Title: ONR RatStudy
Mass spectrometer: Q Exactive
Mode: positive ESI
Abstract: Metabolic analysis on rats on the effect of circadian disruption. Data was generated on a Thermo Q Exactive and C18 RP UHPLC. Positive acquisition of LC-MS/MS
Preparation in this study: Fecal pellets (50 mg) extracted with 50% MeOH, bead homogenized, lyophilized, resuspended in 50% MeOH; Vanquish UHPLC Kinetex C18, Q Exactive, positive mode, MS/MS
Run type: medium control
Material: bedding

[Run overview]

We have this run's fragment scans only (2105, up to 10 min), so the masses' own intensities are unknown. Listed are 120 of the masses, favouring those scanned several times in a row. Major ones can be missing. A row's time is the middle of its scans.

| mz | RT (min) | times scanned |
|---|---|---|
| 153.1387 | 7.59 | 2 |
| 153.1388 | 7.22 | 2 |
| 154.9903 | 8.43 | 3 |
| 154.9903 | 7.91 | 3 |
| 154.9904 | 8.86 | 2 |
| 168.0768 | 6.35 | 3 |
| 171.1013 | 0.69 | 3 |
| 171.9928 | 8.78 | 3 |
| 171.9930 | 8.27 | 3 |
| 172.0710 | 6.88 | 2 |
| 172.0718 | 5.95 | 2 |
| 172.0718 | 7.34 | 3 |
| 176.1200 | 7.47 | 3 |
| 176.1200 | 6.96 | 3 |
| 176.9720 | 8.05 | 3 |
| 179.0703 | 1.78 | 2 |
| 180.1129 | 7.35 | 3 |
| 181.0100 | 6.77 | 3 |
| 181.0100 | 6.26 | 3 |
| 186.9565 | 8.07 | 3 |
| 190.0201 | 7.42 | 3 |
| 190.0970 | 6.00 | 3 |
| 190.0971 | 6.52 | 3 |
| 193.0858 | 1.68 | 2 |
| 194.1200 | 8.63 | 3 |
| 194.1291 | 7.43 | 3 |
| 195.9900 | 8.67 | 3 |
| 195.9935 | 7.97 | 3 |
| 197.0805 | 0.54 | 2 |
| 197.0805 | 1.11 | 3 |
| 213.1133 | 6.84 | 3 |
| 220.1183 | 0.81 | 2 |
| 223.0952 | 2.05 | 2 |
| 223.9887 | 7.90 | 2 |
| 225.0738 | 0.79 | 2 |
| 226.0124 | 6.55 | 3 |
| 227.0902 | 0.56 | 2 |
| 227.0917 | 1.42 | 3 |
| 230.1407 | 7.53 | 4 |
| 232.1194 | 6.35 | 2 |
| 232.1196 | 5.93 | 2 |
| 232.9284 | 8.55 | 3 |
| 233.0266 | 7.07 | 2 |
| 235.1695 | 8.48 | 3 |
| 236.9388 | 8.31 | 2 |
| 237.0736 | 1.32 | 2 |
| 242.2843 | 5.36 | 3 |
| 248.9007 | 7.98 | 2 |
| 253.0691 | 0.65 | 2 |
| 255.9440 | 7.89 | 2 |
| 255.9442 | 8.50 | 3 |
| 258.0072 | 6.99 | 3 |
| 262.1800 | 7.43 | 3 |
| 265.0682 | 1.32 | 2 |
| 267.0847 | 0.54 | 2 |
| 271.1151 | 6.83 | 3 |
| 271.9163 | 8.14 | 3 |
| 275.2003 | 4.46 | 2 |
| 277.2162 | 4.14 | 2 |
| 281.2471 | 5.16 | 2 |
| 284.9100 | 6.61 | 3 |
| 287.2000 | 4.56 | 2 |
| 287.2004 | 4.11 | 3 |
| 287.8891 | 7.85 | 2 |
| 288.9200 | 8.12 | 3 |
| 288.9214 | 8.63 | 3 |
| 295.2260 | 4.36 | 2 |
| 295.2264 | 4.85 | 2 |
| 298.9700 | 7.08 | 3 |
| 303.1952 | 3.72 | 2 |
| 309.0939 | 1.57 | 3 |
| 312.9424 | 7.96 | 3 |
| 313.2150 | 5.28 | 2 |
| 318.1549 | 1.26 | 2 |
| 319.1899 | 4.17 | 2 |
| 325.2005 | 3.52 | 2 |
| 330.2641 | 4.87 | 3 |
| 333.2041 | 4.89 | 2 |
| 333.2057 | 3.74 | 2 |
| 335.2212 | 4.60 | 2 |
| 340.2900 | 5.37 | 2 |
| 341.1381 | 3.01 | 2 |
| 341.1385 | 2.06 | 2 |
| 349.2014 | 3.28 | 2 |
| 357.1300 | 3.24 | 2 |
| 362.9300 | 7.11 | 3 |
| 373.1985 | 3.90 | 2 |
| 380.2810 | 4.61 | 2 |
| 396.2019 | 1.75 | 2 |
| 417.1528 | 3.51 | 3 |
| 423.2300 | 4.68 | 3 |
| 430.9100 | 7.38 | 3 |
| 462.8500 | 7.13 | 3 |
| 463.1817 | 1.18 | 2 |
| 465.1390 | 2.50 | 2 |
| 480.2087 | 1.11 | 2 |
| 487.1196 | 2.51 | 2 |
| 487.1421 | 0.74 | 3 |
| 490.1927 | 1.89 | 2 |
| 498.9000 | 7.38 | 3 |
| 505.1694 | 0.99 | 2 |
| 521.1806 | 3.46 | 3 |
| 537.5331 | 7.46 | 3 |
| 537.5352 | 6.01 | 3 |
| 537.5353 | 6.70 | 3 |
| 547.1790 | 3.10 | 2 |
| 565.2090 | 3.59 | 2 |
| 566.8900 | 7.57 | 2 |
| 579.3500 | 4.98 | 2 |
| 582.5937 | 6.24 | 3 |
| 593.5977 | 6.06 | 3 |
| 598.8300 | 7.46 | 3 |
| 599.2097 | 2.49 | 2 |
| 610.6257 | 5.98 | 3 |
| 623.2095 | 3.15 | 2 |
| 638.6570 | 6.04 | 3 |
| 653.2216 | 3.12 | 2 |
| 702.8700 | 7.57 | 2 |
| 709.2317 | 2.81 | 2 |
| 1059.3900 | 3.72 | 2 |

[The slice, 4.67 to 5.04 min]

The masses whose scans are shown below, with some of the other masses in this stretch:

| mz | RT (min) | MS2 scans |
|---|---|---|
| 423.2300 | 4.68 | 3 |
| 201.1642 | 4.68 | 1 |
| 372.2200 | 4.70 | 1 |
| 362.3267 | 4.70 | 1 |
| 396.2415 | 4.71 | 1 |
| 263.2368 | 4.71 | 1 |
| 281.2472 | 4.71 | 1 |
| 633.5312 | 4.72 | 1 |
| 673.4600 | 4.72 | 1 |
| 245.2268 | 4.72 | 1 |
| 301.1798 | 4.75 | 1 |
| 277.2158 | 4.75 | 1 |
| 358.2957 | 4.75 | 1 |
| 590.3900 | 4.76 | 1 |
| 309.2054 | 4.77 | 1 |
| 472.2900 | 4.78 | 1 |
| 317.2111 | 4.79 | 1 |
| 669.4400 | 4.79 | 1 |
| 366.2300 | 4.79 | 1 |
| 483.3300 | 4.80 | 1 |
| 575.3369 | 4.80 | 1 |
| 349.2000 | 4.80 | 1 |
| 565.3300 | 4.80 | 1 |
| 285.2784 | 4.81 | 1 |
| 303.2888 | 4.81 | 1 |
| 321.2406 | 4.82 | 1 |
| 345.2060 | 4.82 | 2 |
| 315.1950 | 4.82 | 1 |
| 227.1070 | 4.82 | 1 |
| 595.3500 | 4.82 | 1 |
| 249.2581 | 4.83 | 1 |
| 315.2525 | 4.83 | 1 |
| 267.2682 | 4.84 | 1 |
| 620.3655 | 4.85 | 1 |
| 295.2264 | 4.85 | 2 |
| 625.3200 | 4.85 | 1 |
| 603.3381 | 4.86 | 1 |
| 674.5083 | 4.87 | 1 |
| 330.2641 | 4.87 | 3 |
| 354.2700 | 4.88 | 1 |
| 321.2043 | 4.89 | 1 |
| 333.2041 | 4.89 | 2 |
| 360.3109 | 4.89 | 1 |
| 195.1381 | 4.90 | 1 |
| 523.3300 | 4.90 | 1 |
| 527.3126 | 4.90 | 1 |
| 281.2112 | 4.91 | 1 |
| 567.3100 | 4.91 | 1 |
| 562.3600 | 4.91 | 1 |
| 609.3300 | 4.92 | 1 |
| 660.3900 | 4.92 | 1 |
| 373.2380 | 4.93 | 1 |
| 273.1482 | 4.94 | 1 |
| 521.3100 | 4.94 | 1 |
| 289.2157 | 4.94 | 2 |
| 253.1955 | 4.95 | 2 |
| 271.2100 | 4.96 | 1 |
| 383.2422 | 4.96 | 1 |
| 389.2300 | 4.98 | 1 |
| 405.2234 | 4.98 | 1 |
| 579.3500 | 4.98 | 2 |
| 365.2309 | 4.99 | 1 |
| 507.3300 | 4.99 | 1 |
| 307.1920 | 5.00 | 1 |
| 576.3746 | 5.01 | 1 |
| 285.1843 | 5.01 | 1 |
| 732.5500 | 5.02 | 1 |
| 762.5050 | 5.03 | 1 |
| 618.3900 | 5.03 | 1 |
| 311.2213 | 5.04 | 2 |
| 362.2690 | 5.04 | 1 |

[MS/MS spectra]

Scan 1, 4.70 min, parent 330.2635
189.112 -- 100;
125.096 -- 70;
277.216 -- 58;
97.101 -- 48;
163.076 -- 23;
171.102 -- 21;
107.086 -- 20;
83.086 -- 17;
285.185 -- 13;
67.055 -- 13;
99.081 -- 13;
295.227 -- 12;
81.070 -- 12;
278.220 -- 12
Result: C18H36NO4+; most likely C18H32O4 as [M+NH4]+. No structure assigned. Estimated probability 0.98. Class: Fatty Acyls.
Peaks: m/z 295.227 C18H31O3+ | m/z 277.216 C18H29O2+ | m/z 189.112 C9H17O4+ | m/z 171.102 C9H15O3+ | m/z 163.076 C10H11O2+ | m/z 125.096 C8H13O+ | m/z 107.086 C8H11+ | m/z 99.081 C6H11O+ | m/z 97.101 C7H13+ | m/z 83.086 C6H11+ | m/z 81.070 C6H9+ | m/z 67.055 C5H7+

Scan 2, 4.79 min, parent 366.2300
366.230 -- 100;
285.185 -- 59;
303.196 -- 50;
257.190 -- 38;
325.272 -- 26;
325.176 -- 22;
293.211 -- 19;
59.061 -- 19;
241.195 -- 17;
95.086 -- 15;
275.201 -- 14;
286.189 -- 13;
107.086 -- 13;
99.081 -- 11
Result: Tentative composition C20H32NO5+. Estimated probability 0.63.
Peaks: m/z 366.230 C20H32NO5+ precursor | m/z 303.196 C19H27O3+ | m/z 293.211 C18H29O3+ | m/z 285.185 C19H25O2+ | m/z 275.201 C18H27O2+ | m/z 257.190 C18H25O+ | m/z 241.195 C18H25+ | m/z 107.086 C8H11+ | m/z 99.081 C6H11O+ | m/z 95.086 C7H11+

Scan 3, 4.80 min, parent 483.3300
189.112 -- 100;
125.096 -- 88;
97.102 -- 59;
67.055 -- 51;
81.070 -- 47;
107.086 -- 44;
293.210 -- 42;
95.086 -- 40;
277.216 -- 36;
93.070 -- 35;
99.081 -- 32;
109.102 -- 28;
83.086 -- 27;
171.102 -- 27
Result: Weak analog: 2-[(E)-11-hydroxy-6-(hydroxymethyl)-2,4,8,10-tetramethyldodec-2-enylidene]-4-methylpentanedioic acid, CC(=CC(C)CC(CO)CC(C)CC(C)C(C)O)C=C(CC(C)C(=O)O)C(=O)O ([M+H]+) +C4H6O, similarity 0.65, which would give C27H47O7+. Formula candidates: C27H47O7+ 0.27. Small ions: 109.102 C8H13+, 107.086 C8H11+, 97.102 C7H13+, 95.086 C7H11+, 93.070 C7H9+, 83.086 C6H11+, 81.070 C6H9+, 67.055 C5H7+.

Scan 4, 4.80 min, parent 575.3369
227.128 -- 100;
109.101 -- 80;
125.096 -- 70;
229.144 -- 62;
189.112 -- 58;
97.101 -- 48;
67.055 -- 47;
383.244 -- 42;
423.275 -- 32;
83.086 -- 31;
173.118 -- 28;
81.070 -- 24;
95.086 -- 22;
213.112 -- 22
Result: Formula candidates: C36H47O6+ 0.26. Small ions: 109.101 C8H13+, 97.101 C7H13+, 95.086 C7H11+, 83.086 C6H11+, 81.070 C6H9+, 67.055 C5H7+.

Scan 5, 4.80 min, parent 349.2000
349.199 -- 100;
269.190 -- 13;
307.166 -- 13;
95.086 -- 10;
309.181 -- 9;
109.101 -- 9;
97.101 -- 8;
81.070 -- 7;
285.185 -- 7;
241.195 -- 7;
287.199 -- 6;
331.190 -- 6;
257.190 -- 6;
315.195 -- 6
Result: C20H29O5+; most likely C20H28O5 as [M+H]+. No structure assigned. This scan alone may not settle the call. Estimated probability 0.85.
Peaks: m/z 349.199 C20H29O5+ precursor | m/z 331.190 C20H27O4+ | m/z 287.199 C19H27O2+ | m/z 285.185 C19H25O2+ | m/z 269.190 C19H25O+ | m/z 257.190 C18H25O+ | m/z 241.195 C18H25+ | m/z 109.101 C8H13+ | m/z 97.101 C7H13+ | m/z 95.086 C7H11+ | m/z 81.070 C6H9+
Ranked candidates for C20H28O5 [M+H]+: Gibberellin A53, C=C1CC23CC1(O)CCC2C1(C)CCCC(C)(C(=O)O)C1C3C(=O)O (16%) | Gibberellin A112, C=C1CC23CC1C(O)CC2C1(C)CCCC(C)(C(=O)O)C1C3C(=O)O (9%) | C=C1CC23CC1CCC2C1(CO)CCCC(C)(C(=O)O)C1C3C(=O)O (6%) | Gibberellin A14, C=C1CC23CC1CCC2C1(C)CCC(O)C(C)(C(=O)O)C1C3C(=O)O (5%) | C=C1CC23CC1CCC2C1(C)CCCC(C)(C(=O)O)C1(O)C3C(=O)O (3%) | not listed (61%)

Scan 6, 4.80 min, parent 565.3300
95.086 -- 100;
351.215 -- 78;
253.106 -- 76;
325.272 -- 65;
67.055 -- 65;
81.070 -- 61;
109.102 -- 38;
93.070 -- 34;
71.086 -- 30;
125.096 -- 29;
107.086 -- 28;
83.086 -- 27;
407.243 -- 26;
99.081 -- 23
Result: Small ions: 109.102 C8H13+, 107.086 C8H11+, 95.086 C7H11+, 93.070 C7H9+, 83.086 C6H11+, 81.070 C6H9+, 71.086 C5H11+, 67.055 C5H7+.

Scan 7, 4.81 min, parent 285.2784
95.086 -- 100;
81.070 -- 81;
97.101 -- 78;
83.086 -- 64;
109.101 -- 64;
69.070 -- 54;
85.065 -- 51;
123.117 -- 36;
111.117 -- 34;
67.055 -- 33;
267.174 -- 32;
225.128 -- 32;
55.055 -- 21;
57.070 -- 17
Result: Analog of FOH 18:2; mass difference +18.0106, +H2O. 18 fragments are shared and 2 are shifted. That gives C18H37O2+. Most simply water added: a hydrated form, or a less dehydrated ion of the same compound, position undetermined. The link is tentative.
Peaks: m/z 123.117 C9H15+ | m/z 111.117 C8H15+ | m/z 109.101 C8H13+ | m/z 97.101 C7H13+ | m/z 95.086 C7H11+ | m/z 85.065 C5H9O+ | m/z 83.086 C6H11+ | m/z 81.070 C6H9+ | m/z 69.070 C5H9+ | m/z 67.055 C5H7+ | m/z 57.070 C4H9+ | m/z 55.055 C4H7+

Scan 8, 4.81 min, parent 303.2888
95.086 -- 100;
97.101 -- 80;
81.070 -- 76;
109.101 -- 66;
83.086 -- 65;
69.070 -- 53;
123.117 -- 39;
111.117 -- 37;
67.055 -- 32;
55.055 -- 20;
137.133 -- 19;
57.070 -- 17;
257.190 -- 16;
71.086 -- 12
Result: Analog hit: 9,10-Dihydroxystearic acid | CCCCCCCCC(O)C(O)CCCCCCCC(=O)O | [M+H-H2O]+ | delta +4.0313 | +H4. 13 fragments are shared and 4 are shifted. Ion formula C18H39O3+. Suggests four more hydrogens. Treat the relationship as a lead only.
Peaks: m/z 137.133 C10H17+ | m/z 123.117 C9H15+ | m/z 111.117 C8H15+ | m/z 109.101 C8H13+ | m/z 97.101 C7H13+ | m/z 95.086 C7H11+ | m/z 83.086 C6H11+ | m/z 81.070 C6H9+ | m/z 71.086 C5H11+ | m/z 69.070 C5H9+ | m/z 67.055 C5H7+ | m/z 57.070 C4H9+ | m/z 55.055 C4H7+

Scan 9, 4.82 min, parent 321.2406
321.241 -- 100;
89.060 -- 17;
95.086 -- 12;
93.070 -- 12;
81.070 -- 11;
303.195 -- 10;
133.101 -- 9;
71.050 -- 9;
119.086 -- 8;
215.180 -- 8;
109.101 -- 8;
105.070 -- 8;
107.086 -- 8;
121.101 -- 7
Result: C20H33O3+; most likely C20H32O3 as [M+H]+. No structure assigned. Estimated probability 0.78.
Peaks: m/z 321.241 C20H33O3+ precursor | m/z 215.180 C16H23+ | m/z 133.101 C10H13+ | m/z 121.101 C9H13+ | m/z 119.086 C9H11+ | m/z 109.101 C8H13+ | m/z 107.086 C8H11+ | m/z 105.070 C8H9+ | m/z 95.086 C7H11+ | m/z 93.070 C7H9+ | m/z 81.070 C6H9+ | m/z 71.050 C4H7O+

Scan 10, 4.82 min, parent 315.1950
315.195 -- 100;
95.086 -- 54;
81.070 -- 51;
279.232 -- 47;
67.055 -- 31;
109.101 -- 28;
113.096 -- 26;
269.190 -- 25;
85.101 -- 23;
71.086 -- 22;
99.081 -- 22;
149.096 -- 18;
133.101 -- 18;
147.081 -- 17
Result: Tentative composition C18H28NaO3+. Estimated probability 0.59.
Peaks: m/z 315.195 C18H28NaO3+ precursor | m/z 149.096 C10H13O+ | m/z 147.081 C10H11O+ | m/z 133.101 C10H13+ | m/z 113.096 C7H13O+ | m/z 109.101 C8H13+ | m/z 99.081 C6H11O+ | m/z 95.086 C7H11+ | m/z 85.101 C6H13+ | m/z 81.070 C6H9+ | m/z 71.086 C5H11+ | m/z 67.055 C5H7+

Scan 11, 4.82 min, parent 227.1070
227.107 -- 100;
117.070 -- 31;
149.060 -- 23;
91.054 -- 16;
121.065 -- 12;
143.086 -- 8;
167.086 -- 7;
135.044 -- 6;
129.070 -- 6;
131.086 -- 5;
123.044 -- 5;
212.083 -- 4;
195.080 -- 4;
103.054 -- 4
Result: The ion is C15H15O2+. Estimated probability 1.00. Class: Stilbenes.
Peaks: m/z 227.107 C15H15O2+ precursor | m/z 212.083 C14H12O2+• | m/z 195.080 C14H11O+ | m/z 167.086 C13H11+ | m/z 149.060 C9H9O2+ | m/z 143.086 C11H11+ | m/z 135.044 C8H7O2+ | m/z 131.086 C10H11+ | m/z 129.070 C10H9+ | m/z 123.044 C7H7O2+ | m/z 121.065 C8H9O+ | m/z 117.070 C9H9+ | m/z 103.054 C8H7+ | m/z 91.054 C7H7+

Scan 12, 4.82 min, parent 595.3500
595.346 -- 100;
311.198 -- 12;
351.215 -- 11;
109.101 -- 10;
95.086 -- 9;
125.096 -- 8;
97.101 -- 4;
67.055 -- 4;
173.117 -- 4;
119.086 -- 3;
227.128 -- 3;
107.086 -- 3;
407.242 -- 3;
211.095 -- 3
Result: Tentative composition C32H51O10+. This scan alone may not settle the call. Estimated probability 0.66.
Peaks: m/z 595.346 C32H51O10+ precursor | m/z 407.242 C23H35O6+ | m/z 351.215 C20H31O5+ | m/z 227.128 C12H19O4+ | m/z 173.117 C9H17O3+ | m/z 125.096 C8H13O+ | m/z 119.086 C9H11+ | m/z 109.101 C8H13+ | m/z 107.086 C8H11+ | m/z 97.101 C7H13+ | m/z 95.086 C7H11+ | m/z 67.055 C5H7+

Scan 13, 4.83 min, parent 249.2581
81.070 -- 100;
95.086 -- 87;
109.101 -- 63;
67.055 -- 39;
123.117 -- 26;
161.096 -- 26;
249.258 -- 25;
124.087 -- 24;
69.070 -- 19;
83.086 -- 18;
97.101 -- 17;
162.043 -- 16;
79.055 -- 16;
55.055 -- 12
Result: The ion is C18H33+. Estimated probability 1.00.
Peaks: m/z 249.258 C18H33+ precursor | m/z 123.117 C9H15+ | m/z 109.101 C8H13+ | m/z 97.101 C7H13+ | m/z 95.086 C7H11+ | m/z 83.086 C6H11+ | m/z 81.070 C6H9+ | m/z 79.055 C6H7+ | m/z 69.070 C5H9+ | m/z 67.055 C5H7+ | m/z 55.055 C4H7+

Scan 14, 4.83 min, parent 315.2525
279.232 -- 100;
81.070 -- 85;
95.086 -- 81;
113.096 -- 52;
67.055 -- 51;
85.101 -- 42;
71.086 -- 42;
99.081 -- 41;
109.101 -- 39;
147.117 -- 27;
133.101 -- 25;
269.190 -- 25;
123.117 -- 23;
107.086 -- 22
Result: C18H35O4+; most likely C18H34O4 as [M+H]+. No structure assigned. Estimated probability 0.93.
Peaks: m/z 279.232 C18H31O2+ | m/z 147.117 C11H15+ | m/z 133.101 C10H13+ | m/z 123.117 C9H15+ | m/z 113.096 C7H13O+ | m/z 109.101 C8H13+ | m/z 107.086 C8H11+ | m/z 99.081 C6H11O+ | m/z 95.086 C7H11+ | m/z 85.101 C6H13+ | m/z 81.070 C6H9+ | m/z 71.086 C5H11+ | m/z 67.055 C5H7+

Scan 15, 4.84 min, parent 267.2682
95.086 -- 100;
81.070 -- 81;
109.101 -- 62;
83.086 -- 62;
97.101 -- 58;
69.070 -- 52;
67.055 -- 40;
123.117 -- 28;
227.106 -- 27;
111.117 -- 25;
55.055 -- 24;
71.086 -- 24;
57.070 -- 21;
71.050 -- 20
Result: Tentatively the lipid FOH 18:2 (C18H34O, [M+H]+). Estimated probability 0.52.
Peaks: m/z 123.117 C9H15+ | m/z 111.117 C8H15+ | m/z 109.101 C8H13+ | m/z 97.101 C7H13+ | m/z 95.086 C7H11+ | m/z 83.086 C6H11+ | m/z 81.070 C6H9+ | m/z 71.086 C5H11+ | m/z 71.050 C4H7O+ | m/z 69.070 C5H9+ | m/z 67.055 C5H7+ | m/z 57.070 C4H9+ | m/z 55.055 C4H7+

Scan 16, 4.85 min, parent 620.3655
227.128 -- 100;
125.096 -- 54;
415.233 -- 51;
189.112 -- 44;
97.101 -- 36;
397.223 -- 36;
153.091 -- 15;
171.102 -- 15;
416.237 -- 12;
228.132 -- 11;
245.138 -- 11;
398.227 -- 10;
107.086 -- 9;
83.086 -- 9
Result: Tentative composition C30H54NO12+.
Peaks: m/z 415.233 C21H35O8+ | m/z 397.223 C21H33O7+ | m/z 245.138 C12H21O5+ | m/z 227.128 C12H19O4+ | m/z 189.112 C9H17O4+ | m/z 171.102 C9H15O3+ | m/z 153.091 C9H13O2+ | m/z 125.096 C8H13O+ | m/z 107.086 C8H11+ | m/z 97.101 C7H13+ | m/z 83.086 C6H11+

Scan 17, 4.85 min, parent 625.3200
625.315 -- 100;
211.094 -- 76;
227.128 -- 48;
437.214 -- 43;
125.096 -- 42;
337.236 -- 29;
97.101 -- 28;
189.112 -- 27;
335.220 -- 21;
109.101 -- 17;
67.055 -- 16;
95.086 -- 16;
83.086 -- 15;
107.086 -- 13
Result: Small ions: 109.101 C8H13+, 107.086 C8H11+, 97.101 C7H13+, 95.086 C7H11+, 83.086 C6H11+, 67.055 C5H7+.

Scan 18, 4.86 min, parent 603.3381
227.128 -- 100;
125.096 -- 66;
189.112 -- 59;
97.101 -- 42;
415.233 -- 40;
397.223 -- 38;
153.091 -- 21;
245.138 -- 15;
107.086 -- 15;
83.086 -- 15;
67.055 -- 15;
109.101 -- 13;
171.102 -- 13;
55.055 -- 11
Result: Tentative composition C30H51O12+.
Peaks: m/z 415.233 C21H35O8+ | m/z 397.223 C21H33O7+ | m/z 245.138 C12H21O5+ | m/z 227.128 C12H19O4+ | m/z 189.112 C9H17O4+ | m/z 171.102 C9H15O3+ | m/z 153.091 C9H13O2+ | m/z 125.096 C8H13O+ | m/z 109.101 C8H13+ | m/z 107.086 C8H11+ | m/z 97.101 C7H13+ | m/z 83.086 C6H11+ | m/z 67.055 C5H7+ | m/z 55.055 C4H7+

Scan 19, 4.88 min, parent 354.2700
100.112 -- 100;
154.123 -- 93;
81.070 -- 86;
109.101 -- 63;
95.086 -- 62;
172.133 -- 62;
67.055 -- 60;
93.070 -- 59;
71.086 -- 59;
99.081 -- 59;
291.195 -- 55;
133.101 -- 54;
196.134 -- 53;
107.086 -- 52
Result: Small ions: 154.123 C9H16NO+, 133.101 C10H13+, 109.101 C8H13+, 107.086 C8H11+, 100.112 C6H14N+, 95.086 C7H11+, 93.070 C7H9+, 81.070 C6H9+, 71.086 C5H11+, 67.055 C5H7+.

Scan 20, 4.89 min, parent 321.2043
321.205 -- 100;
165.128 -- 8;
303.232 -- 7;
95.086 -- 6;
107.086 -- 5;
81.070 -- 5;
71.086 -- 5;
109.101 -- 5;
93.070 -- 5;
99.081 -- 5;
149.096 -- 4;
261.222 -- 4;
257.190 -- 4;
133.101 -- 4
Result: Tentative composition C19H29O4+. This scan alone may not settle the call. Estimated probability 0.74.
Peaks: m/z 321.205 C19H29O4+ precursor | m/z 257.190 C18H25O+ | m/z 165.128 C11H17O+ | m/z 149.096 C10H13O+ | m/z 133.101 C10H13+ | m/z 109.101 C8H13+ | m/z 107.086 C8H11+ | m/z 99.081 C6H11O+ | m/z 95.086 C7H11+ | m/z 93.070 C7H9+ | m/z 81.070 C6H9+ | m/z 71.086 C5H11+

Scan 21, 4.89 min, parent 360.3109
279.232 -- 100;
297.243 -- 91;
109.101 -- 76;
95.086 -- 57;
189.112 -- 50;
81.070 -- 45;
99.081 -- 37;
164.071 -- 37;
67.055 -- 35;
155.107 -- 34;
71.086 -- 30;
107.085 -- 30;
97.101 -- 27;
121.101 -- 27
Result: C20H42NO4+; most likely C20H38O4 as [M+NH4]+. No structure assigned. Estimated probability 0.74.
Peaks: m/z 297.243 C18H33O3+ | m/z 279.232 C18H31O2+ | m/z 189.112 C9H17O4+ | m/z 155.107 C9H15O2+ | m/z 121.101 C9H13+ | m/z 109.101 C8H13+ | m/z 107.085 C8H11+ | m/z 99.081 C6H11O+ | m/z 97.101 C7H13+ | m/z 95.086 C7H11+ | m/z 81.070 C6H9+ | m/z 71.086 C5H11+ | m/z 67.055 C5H7+

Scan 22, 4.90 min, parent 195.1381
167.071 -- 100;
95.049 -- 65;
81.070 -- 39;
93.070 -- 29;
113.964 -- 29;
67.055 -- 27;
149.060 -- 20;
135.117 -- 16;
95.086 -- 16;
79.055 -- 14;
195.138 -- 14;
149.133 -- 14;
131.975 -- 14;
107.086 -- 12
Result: The ion is C12H19O2+. Estimated probability 1.00.
Peaks: m/z 195.138 C12H19O2+ precursor | m/z 149.133 C11H17+ | m/z 135.117 C10H15+ | m/z 107.086 C8H11+ | m/z 95.086 C7H11+ | m/z 95.049 C6H7O+ | m/z 93.070 C7H9+ | m/z 81.070 C6H9+ | m/z 79.055 C6H7+ | m/z 67.055 C5H7+

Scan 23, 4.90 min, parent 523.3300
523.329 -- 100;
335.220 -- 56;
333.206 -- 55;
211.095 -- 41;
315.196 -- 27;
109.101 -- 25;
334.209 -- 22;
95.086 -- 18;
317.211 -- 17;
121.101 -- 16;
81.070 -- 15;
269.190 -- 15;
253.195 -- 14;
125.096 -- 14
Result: Small ions: 121.101 C9H13+, 109.101 C8H13+, 95.086 C7H11+, 81.070 C6H9+.

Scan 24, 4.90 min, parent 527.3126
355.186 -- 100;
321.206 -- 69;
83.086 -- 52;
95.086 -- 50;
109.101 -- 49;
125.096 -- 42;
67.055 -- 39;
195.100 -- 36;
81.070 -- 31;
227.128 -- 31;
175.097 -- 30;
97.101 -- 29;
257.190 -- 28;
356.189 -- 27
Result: Small ions: 109.101 C8H13+, 97.101 C7H13+, 95.086 C7H11+, 83.086 C6H11+, 81.070 C6H9+, 67.055 C5H7+.

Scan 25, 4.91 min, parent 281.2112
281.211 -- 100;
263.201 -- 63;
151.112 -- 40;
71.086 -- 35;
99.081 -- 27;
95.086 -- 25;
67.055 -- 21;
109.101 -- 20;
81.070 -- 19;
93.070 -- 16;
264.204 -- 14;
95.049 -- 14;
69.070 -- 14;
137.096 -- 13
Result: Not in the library, but it fragments like FA 18:3;O offset by -14.0157 = -CH2. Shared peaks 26, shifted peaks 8. Ion C17H29O3+, neutral C17H28O3. Suggests one CH2 fewer (demethylated form or lower homolog). The formula is firmer than the structure.
Peaks: m/z 281.211 C17H29O3+ precursor | m/z 263.201 C17H27O2+ | m/z 151.112 C10H15O+ | m/z 137.096 C9H13O+ | m/z 109.101 C8H13+ | m/z 99.081 C6H11O+ | m/z 95.086 C7H11+ | m/z 95.049 C6H7O+ | m/z 93.070 C7H9+ | m/z 81.070 C6H9+ | m/z 71.086 C5H11+ | m/z 69.070 C5H9+ | m/z 67.055 C5H7+

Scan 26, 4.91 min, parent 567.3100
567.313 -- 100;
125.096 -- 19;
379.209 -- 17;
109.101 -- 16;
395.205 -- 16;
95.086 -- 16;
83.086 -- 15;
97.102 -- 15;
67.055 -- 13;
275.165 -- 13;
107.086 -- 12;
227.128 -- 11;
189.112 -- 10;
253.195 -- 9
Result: Small ions: 109.101 C8H13+, 107.086 C8H11+, 97.102 C7H13+, 95.086 C7H11+, 83.086 C6H11+, 67.055 C5H7+.

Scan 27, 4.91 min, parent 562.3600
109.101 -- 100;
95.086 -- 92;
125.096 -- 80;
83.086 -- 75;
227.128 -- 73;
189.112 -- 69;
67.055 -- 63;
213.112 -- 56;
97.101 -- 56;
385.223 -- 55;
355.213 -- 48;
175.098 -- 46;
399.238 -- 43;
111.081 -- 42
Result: Tentative composition C28H52NO10+.
Peaks: m/z 399.238 C21H35O7+ | m/z 385.223 C20H33O7+ | m/z 355.213 C19H31O6+ | m/z 227.128 C12H19O4+ | m/z 213.112 C11H17O4+ | m/z 189.112 C9H17O4+ | m/z 175.098 C8H15O4+ | m/z 125.096 C8H13O+ | m/z 111.081 C7H11O+ | m/z 109.101 C8H13+ | m/z 97.101 C7H13+ | m/z 95.086 C7H11+ | m/z 83.086 C6H11+ | m/z 67.055 C5H7+

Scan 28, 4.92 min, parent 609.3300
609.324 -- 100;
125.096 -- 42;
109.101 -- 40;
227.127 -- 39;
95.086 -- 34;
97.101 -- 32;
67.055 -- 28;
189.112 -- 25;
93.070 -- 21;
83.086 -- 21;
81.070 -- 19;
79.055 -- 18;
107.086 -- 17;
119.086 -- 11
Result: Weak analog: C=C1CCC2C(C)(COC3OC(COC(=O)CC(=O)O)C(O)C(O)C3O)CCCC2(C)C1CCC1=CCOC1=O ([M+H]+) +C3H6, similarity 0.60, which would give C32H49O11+. Small ions: 119.086 C9H11+, 109.101 C8H13+, 107.086 C8H11+, 97.101 C7H13+, 95.086 C7H11+, 93.070 C7H9+, 83.086 C6H11+, 81.070 C6H9+, 79.055 C6H7+, 67.055 C5H7+.

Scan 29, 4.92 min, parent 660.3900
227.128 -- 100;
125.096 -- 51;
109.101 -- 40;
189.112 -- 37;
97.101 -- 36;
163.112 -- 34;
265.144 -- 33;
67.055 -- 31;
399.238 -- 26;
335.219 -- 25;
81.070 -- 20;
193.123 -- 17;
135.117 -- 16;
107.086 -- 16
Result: C33H58NO12+; most likely C33H54O12 as [M+NH4]+. No structure assigned. Estimated probability 0.93.
Peaks: m/z 399.238 C21H35O7+ | m/z 265.144 C15H21O4+ | m/z 227.128 C12H19O4+ | m/z 193.123 C12H17O2+ | m/z 189.112 C9H17O4+ | m/z 163.112 C11H15O+ | m/z 135.117 C10H15+ | m/z 125.096 C8H13O+ | m/z 109.101 C8H13+ | m/z 107.086 C8H11+ | m/z 97.101 C7H13+ | m/z 81.070 C6H9+ | m/z 67.055 C5H7+

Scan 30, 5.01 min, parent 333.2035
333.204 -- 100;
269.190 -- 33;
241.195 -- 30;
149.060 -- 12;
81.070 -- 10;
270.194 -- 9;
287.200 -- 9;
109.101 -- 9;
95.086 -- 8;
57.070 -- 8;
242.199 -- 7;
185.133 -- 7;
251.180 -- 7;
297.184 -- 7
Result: The ion is C18H30NaO4+. Another ion of the same compound would help confirm this. Estimated probability 0.97.
Peaks: m/z 333.204 C18H30NaO4+ precursor | m/z 241.195 C18H25+ | m/z 149.060 C9H9O2+ | m/z 109.101 C8H13+ | m/z 95.086 C7H11+ | m/z 81.070 C6H9+ | m/z 57.070 C4H9+

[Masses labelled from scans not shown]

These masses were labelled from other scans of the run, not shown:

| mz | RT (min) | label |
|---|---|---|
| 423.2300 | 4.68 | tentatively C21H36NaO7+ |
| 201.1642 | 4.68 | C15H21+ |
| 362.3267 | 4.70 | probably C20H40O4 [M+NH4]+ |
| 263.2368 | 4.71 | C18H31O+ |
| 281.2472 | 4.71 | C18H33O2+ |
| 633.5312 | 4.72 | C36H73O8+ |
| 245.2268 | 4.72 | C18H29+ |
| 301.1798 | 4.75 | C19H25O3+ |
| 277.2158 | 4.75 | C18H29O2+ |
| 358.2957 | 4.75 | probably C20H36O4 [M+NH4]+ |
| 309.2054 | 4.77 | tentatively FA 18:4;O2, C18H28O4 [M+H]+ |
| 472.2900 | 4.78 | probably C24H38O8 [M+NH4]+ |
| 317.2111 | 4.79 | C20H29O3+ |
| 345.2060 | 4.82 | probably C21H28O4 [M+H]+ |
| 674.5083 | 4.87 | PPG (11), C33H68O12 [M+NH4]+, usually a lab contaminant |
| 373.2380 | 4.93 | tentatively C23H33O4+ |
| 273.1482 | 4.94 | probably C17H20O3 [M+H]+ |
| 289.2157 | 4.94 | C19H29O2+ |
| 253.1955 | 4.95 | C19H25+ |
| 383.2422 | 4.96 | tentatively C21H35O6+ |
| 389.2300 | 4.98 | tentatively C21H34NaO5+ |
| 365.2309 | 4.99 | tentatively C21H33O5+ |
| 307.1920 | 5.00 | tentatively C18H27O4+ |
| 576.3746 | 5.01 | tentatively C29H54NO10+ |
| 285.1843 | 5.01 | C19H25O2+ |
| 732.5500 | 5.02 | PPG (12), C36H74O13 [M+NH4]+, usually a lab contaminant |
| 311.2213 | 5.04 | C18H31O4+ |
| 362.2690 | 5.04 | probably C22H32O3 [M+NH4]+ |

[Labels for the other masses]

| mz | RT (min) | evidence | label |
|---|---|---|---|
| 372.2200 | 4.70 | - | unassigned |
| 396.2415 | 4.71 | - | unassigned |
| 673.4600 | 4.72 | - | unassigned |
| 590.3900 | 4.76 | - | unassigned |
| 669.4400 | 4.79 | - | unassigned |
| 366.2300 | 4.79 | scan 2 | tentatively C20H32NO5+ |
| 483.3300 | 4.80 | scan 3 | unassigned |
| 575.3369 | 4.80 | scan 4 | unassigned |
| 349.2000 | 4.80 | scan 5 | probably C20H28O5 [M+H]+ |
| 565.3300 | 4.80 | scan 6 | unassigned |
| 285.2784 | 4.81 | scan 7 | C18H37O2+ |
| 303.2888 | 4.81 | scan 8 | C18H39O3+ |
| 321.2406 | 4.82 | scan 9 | probably C20H32O3 [M+H]+ |
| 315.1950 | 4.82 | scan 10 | tentatively C18H28NaO3+ |
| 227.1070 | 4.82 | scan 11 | C15H15O2+ |
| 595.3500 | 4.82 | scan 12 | tentatively C32H51O10+ |
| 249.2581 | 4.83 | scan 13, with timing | probably [M+H-H2O]+ of the molecule that gives 267.2682 (tentatively FOH 18:2) |
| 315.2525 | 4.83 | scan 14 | probably C18H34O4 [M+H]+ |
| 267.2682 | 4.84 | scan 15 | tentatively FOH 18:2, C18H34O [M+H]+ |
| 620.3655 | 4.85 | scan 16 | tentatively C30H54NO12+ |
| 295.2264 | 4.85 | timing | probably [M+H-H2O]+ of the molecule that gives 330.2641 (C18H32O4) |
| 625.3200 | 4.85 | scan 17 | unassigned |
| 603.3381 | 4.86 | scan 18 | tentatively C30H51O12+ |
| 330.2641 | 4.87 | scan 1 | probably C18H32O4 [M+NH4]+ |
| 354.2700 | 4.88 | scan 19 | unassigned |
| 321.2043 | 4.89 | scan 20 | tentatively C19H29O4+ |
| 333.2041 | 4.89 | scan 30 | probably C18H30NaO4+ |
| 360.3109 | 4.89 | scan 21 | probably C20H38O4 [M+NH4]+ |
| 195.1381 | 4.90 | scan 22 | C12H19O2+ |
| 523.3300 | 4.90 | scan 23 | unassigned |
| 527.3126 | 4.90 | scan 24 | unassigned |
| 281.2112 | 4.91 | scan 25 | C17H29O3+ |
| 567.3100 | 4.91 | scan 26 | unassigned |
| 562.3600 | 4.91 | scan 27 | tentatively C28H52NO10+ |
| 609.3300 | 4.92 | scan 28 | unassigned |
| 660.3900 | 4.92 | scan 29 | probably C33H54O12 [M+NH4]+ |
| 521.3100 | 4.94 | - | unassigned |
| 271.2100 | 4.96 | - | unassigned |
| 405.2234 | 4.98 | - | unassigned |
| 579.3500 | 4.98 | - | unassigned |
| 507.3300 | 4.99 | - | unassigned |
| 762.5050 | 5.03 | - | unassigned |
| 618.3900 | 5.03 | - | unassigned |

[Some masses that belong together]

- At 4.84 min, 2 masses probably come from one molecule, tentatively FOH 18:2 (C18H34O): 267.2682 [M+H]+ and 249.2581 [M+H-H2O]+.
- At 4.87 min, 2 masses probably come from one molecule, C18H32O4: 330.2641 [M+NH4]+ and 295.2264 [M+H-H2O]+.